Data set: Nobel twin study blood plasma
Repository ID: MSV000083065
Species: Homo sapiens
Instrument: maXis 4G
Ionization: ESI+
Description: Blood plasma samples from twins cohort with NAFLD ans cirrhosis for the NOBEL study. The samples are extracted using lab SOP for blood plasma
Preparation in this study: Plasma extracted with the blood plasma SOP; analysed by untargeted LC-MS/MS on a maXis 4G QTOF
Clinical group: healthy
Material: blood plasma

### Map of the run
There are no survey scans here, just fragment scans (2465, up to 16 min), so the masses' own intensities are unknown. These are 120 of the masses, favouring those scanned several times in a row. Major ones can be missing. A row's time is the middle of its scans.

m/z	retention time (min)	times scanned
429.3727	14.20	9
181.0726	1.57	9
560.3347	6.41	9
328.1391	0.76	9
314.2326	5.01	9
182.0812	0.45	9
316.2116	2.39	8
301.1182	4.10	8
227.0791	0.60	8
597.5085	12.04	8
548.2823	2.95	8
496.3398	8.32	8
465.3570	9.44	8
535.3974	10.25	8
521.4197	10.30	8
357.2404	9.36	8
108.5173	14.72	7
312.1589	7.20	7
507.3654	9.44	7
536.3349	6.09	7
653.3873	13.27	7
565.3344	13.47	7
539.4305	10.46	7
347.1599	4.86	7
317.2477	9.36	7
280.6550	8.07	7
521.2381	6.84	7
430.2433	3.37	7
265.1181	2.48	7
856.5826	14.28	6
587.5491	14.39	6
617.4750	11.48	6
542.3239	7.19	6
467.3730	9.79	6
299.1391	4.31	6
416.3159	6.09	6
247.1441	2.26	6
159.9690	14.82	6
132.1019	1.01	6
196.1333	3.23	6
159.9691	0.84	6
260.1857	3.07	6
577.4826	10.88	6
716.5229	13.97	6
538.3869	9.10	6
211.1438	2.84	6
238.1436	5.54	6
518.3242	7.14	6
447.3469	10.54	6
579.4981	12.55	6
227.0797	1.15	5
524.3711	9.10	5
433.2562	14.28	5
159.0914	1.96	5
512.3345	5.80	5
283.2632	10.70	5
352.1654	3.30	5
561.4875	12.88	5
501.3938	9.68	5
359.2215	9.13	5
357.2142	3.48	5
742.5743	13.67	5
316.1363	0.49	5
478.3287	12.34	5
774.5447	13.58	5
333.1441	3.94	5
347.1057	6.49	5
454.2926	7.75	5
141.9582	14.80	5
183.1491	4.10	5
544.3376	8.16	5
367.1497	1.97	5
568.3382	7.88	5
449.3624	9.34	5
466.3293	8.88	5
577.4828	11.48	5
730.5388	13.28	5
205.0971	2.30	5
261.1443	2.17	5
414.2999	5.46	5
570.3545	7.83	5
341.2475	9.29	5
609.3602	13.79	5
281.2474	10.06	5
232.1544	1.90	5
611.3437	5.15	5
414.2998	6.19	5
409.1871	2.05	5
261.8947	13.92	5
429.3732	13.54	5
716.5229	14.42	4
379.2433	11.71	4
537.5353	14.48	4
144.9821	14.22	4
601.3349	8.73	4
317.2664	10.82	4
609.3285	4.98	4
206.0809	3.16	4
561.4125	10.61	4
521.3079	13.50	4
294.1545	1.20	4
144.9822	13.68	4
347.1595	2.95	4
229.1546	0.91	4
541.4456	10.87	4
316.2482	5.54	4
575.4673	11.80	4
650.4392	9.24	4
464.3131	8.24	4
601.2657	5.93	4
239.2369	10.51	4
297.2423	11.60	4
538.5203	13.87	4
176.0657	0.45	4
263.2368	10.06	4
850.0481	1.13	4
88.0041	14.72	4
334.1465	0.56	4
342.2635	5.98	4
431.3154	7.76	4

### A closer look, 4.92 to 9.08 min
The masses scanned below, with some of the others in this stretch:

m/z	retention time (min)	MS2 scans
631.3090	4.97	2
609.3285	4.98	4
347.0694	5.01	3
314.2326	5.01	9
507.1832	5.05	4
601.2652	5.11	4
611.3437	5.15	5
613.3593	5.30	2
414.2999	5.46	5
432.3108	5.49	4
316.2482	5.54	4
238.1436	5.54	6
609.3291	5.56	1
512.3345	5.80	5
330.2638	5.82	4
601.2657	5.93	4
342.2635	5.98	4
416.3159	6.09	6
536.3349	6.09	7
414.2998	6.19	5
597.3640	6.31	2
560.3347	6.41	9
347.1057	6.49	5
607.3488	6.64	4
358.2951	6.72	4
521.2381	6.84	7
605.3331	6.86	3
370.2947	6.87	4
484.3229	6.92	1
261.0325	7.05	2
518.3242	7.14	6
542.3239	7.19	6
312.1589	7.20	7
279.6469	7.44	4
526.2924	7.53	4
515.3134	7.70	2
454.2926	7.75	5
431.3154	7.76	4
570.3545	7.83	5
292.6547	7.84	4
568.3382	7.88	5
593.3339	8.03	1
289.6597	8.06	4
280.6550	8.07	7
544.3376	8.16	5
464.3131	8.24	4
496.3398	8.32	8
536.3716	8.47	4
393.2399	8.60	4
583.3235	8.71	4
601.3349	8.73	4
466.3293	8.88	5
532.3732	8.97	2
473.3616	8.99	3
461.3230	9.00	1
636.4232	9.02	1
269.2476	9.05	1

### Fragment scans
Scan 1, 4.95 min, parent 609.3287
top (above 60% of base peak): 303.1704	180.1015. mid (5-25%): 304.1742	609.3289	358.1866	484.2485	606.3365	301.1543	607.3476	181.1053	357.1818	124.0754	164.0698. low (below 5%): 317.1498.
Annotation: Ion C33H45N4O7+, likely [M+H]+ of C33H44N4O7; structure open. (p = 0.83). Class: Tetrapyrroles and derivatives.
Assigned peaks: 124.0754: C7H10NO+; 164.0698: C9H10NO2+; 180.1015: C10H14NO2+; 301.1543: C17H21N2O3+; 303.1704: C17H23N2O3+; 317.1498: C17H21N2O4+; 357.1818: C23H23N3O+•; 358.1866: C17H28NO7+; 484.2485: C31H34NO4+; 609.3289: precursor

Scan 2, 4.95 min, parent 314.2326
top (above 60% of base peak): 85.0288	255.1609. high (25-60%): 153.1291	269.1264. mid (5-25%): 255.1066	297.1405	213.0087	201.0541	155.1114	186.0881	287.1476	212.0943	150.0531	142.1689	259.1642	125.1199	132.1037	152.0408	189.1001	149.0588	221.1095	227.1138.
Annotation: No confident formula. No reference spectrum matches.

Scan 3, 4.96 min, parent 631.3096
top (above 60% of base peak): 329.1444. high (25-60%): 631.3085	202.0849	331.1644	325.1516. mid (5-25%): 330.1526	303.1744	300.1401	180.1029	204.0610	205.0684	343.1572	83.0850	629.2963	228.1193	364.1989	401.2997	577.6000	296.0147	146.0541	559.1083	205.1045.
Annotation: Elutes with scan 1, and the two masses fit one molecule, C33H44N4O7, as [M+H]+ there and [M+Na]+ here. That would make the ion C33H44N4NaO7+.
Assigned peaks: 83.0850: C6H11+; 202.0849: C10H10N4O+•; 204.0610: C6H10N3O5+; 303.1744: C22H23O+; 325.1516: C17H22N2NaO3+; 329.1444: C13H21N4O6+; 331.1644: C18H23N2O4+; 343.1572: C12H24N4NaO6+; 364.1989: C20H27N3NaO2+; 631.3085: precursor

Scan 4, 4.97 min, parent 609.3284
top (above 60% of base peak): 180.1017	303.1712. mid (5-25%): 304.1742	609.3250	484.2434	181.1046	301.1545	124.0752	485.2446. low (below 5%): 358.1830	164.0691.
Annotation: Ion C33H45N4O7+, likely [M+H]+ of C33H44N4O7; structure open.

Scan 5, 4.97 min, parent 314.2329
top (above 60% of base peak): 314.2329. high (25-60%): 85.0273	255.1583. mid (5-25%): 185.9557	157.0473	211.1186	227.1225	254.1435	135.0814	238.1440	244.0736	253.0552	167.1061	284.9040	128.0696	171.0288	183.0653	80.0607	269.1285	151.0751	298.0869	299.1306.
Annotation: The ion is C17H32NO4+. This scan alone may not settle the call.

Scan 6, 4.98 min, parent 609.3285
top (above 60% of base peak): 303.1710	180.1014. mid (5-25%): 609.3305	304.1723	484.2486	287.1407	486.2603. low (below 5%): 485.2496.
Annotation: Ion C33H45N4O7+, likely [M+H]+ of C33H44N4O7; structure open.

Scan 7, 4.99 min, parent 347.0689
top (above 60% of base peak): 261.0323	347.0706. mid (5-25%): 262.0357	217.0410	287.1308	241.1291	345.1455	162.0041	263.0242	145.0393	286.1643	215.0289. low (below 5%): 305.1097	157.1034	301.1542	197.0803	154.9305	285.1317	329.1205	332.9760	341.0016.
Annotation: [M+H]+ of C16H14N2O5S; best candidate, uncertain: Cc1nc(-c2ccc(OCC(C)C(=O)O)c(C#N)c2)sc1C(=O)O. (p = 0.70). Class: Azoles.
Possible structures for C16H14N2O5S [M+H]+ (probability): Cc1nc(-c2ccc(OCC(C)C(=O)O)c(C#N)c2)sc1C(=O)O 0.70; none of these 0.30
Assigned peaks: 145.0393: C8H5N2O+; 261.0323: C12H9N2O3S+; 347.0706: precursor

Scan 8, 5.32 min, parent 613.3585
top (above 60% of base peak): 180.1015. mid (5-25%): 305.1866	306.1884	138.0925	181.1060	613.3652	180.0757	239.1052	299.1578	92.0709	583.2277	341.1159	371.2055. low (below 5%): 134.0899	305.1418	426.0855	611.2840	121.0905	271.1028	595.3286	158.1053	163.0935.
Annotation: Best ion formula, uncertain: C33H49N4O7+. (p = 0.55).
Assigned peaks: 92.0709: C3H10NO2+; 180.0757: C8H10N3O2+; 180.1015: C10H14NO2+; 271.1028: C10H15N4O5+; 371.2055: C19H31O7+; 613.3652: precursor

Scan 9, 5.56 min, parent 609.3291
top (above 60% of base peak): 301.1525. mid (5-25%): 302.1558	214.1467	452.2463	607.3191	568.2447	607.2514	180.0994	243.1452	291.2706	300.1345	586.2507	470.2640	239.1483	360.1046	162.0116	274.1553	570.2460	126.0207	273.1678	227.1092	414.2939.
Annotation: Best ion formula, uncertain: C32H49O11+. Another ion of the same compound would help confirm this. Much of the strong signal is not assigned to this ion.

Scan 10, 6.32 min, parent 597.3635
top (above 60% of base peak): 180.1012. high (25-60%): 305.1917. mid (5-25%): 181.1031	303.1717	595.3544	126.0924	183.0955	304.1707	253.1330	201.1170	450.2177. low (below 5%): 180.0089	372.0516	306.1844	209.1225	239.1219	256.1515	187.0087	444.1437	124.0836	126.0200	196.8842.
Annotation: Best ion formula, uncertain: C33H49N4O6+. (p = 0.56).
Possible structures for C33H48N4O6 [M+H]+ (probability): Stercobilinogen, CCC1C(=O)NC(Cc2[nH]c(Cc3[nH]c(CC4NC(=O)C(C)C4CC)c(C)c3CCC(=O)O)c(CCC(=O)O)c2C)C1C 0.43; none of these 0.57
Assigned peaks: 180.1012: C10H14NO2+; 187.0087: C4H3N4O5+; 253.1330: C16H17N2O+; 303.1717: C20H21N3+•; 306.1844: C21H24NO+

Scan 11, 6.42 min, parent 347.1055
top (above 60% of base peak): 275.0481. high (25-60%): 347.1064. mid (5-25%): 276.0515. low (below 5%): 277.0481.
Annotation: Ion C17H19N2O4S+, likely [M+H]+ of C17H18N2O4S; structure open. (p = 0.92). Class: Azoles.
Possible structures for C17H18N2O4S [M+H]+ (probability): COC(=O)c1sc(-c2ccc(OCC(C)(C)O)c(C#N)c2)nc1C (in silico) 0.06; COC(=O)c1sc(-c2ccc(OCC(C)CO)c(C#N)c2)nc1C (in silico) 0.06; none of these 0.88
Assigned peaks: 275.0481: C13H11N2O3S+; 347.1064: precursor

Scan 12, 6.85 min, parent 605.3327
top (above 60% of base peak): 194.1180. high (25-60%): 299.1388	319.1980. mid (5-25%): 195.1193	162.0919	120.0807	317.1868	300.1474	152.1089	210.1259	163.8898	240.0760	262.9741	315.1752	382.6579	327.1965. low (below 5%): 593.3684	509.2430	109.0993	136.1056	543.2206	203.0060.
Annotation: Best ion formula, uncertain: C34H45N4O6+. (p = 0.53).
Assigned peaks: 120.0807: C8H10N+; 162.0919: C10H12NO+; 194.1180: C11H16NO2+; 240.0760: C13H10N3O2+; 299.1388: C17H19N2O3+; 509.2430: C32H33N2O4+

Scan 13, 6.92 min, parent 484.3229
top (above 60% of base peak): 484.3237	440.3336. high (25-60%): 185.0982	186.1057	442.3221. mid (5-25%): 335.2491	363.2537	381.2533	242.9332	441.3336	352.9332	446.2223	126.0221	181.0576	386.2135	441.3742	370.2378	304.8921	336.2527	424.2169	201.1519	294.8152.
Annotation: Losses from the precursor: CO2 to 440.3336. No confident formula. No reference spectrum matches.

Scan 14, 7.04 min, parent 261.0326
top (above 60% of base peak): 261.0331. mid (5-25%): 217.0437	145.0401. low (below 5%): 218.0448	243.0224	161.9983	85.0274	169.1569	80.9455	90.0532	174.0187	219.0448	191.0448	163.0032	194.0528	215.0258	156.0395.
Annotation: Losses from the precursor: H2O to 243.0224, CO2 to 217.0437. No confident formula. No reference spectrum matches.

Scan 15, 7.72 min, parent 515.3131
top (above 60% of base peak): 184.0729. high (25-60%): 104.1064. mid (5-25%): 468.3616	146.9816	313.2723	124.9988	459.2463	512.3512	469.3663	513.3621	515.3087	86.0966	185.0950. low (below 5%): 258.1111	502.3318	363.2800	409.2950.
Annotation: Small ions: 104.1064 C5H14NO+, 86.0966 C5H12N+. No confident formula. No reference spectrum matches.

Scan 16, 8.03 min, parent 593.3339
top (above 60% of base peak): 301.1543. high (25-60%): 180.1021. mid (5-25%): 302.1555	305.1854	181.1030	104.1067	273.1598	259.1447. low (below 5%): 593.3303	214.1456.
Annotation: The ion is C33H45N4O6+. (p = 1.00).
Assigned peaks: 104.1067: C5H14NO+; 180.1021: C10H14NO2+; 273.1598: C16H21N2O2+; 301.1543: C17H21N2O3+; 305.1854: C17H25N2O3+; 593.3303: precursor

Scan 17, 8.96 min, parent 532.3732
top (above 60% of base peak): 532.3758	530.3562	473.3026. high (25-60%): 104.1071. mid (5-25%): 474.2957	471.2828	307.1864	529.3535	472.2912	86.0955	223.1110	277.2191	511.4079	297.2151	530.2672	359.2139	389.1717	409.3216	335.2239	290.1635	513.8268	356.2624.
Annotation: Best ion formula, uncertain: C26H56NNaO6P+.

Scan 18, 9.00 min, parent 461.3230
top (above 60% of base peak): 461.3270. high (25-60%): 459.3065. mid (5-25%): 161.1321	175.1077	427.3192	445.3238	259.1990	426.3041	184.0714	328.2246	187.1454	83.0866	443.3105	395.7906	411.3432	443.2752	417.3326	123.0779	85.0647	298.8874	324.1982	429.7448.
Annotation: Losses from the precursor: CO2 to 417.3326. Small ions: 161.1321 C12H17+, 85.0647 C5H9O+. Ranked ion formulas (unconfirmed): C23H45N2O7+ 0.09. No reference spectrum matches.

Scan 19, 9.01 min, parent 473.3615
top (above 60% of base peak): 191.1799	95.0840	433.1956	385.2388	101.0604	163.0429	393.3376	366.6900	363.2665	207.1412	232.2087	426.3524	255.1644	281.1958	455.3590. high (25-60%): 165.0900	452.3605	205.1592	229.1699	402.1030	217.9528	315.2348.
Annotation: Best ion formula, uncertain: C30H49O4+. Much of the strong signal is not assigned to this ion.

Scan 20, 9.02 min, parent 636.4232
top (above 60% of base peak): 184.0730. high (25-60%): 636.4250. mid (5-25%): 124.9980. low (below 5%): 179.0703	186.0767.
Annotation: Ion C32H63NO9P+, likely [M+H]+ of C32H62NO9P; structure open. (p = 0.70).
Assigned peaks: 179.0703: C10H11O3+; 184.0730: C5H15NO4P+; 636.4250: precursor

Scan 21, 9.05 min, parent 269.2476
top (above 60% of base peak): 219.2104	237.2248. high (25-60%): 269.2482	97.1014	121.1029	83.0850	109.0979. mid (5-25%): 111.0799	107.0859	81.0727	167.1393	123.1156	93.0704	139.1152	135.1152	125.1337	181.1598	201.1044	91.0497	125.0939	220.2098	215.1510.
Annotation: The ion is C17H33O2+.

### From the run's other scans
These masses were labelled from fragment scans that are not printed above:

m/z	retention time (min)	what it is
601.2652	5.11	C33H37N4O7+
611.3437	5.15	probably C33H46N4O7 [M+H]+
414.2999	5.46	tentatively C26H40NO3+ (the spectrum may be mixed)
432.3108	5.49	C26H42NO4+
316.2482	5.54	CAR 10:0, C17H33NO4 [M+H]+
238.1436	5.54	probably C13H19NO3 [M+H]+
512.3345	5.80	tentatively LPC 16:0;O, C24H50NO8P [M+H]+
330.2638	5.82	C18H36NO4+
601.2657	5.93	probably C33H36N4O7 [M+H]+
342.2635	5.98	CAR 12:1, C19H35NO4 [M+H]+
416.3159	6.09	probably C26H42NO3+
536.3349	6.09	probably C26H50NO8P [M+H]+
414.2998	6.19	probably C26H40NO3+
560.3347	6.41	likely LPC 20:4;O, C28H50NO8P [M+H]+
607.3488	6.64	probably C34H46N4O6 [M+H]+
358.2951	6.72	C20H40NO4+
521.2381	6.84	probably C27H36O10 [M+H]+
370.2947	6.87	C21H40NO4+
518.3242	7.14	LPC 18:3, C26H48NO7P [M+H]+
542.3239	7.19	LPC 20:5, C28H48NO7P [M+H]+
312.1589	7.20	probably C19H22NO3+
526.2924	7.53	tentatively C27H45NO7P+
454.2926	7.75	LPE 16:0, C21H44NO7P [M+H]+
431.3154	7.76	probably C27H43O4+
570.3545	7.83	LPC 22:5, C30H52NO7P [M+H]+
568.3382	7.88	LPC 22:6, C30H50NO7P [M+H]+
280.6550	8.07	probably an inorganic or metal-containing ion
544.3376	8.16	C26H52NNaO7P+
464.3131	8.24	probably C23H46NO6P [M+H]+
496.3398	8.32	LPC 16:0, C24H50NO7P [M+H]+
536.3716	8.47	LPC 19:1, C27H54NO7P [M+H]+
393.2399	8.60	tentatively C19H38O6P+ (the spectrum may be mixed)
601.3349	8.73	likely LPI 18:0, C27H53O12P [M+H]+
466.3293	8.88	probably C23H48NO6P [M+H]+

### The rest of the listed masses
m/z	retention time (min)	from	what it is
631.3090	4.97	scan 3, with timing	probably [M+Na]+ of the molecule that gives 609.3285 (C33H44N4O7)
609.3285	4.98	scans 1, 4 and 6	probably C33H44N4O7 [M+H]+
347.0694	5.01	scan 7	tentatively Cc1nc(-c2ccc(OCC(C)C(=O)O)c(C#N)c2)sc1C(=O)O, C16H14N2O5S [M+H]+
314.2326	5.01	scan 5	probably C17H32NO4+
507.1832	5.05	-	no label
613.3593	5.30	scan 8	tentatively C33H49N4O7+
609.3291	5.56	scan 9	tentatively C32H49O11+ (the spectrum may be mixed)
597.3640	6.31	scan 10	tentatively C33H49N4O6+
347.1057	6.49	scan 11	probably C17H18N2O4S [M+H]+
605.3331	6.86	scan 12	tentatively C34H45N4O6+
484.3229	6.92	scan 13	no label
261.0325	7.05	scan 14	no label
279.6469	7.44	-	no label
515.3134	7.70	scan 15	no label
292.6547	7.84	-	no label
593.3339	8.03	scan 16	C33H45N4O6+
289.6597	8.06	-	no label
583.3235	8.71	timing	probably [M+H-H2O]+ of the molecule that gives 601.3349 (likely LPI 18:0)
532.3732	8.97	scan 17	tentatively C26H56NNaO6P+
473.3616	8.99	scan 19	tentatively C30H49O4+ (the spectrum may be mixed)
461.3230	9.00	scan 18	no label
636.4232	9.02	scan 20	probably C32H62NO9P [M+H]+
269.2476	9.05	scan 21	probably C17H33O2+

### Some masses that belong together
- At 4.98 min, 2 masses probably come from one molecule, C33H44N4O7: 609.3285 [M+H]+ and 631.3090 [M+Na]+.
- At 8.73 min, 2 masses probably come from one molecule, likely LPI 18:0 (C27H53O12P): 601.3349 [M+H]+ and 583.3235 [M+H-H2O]+.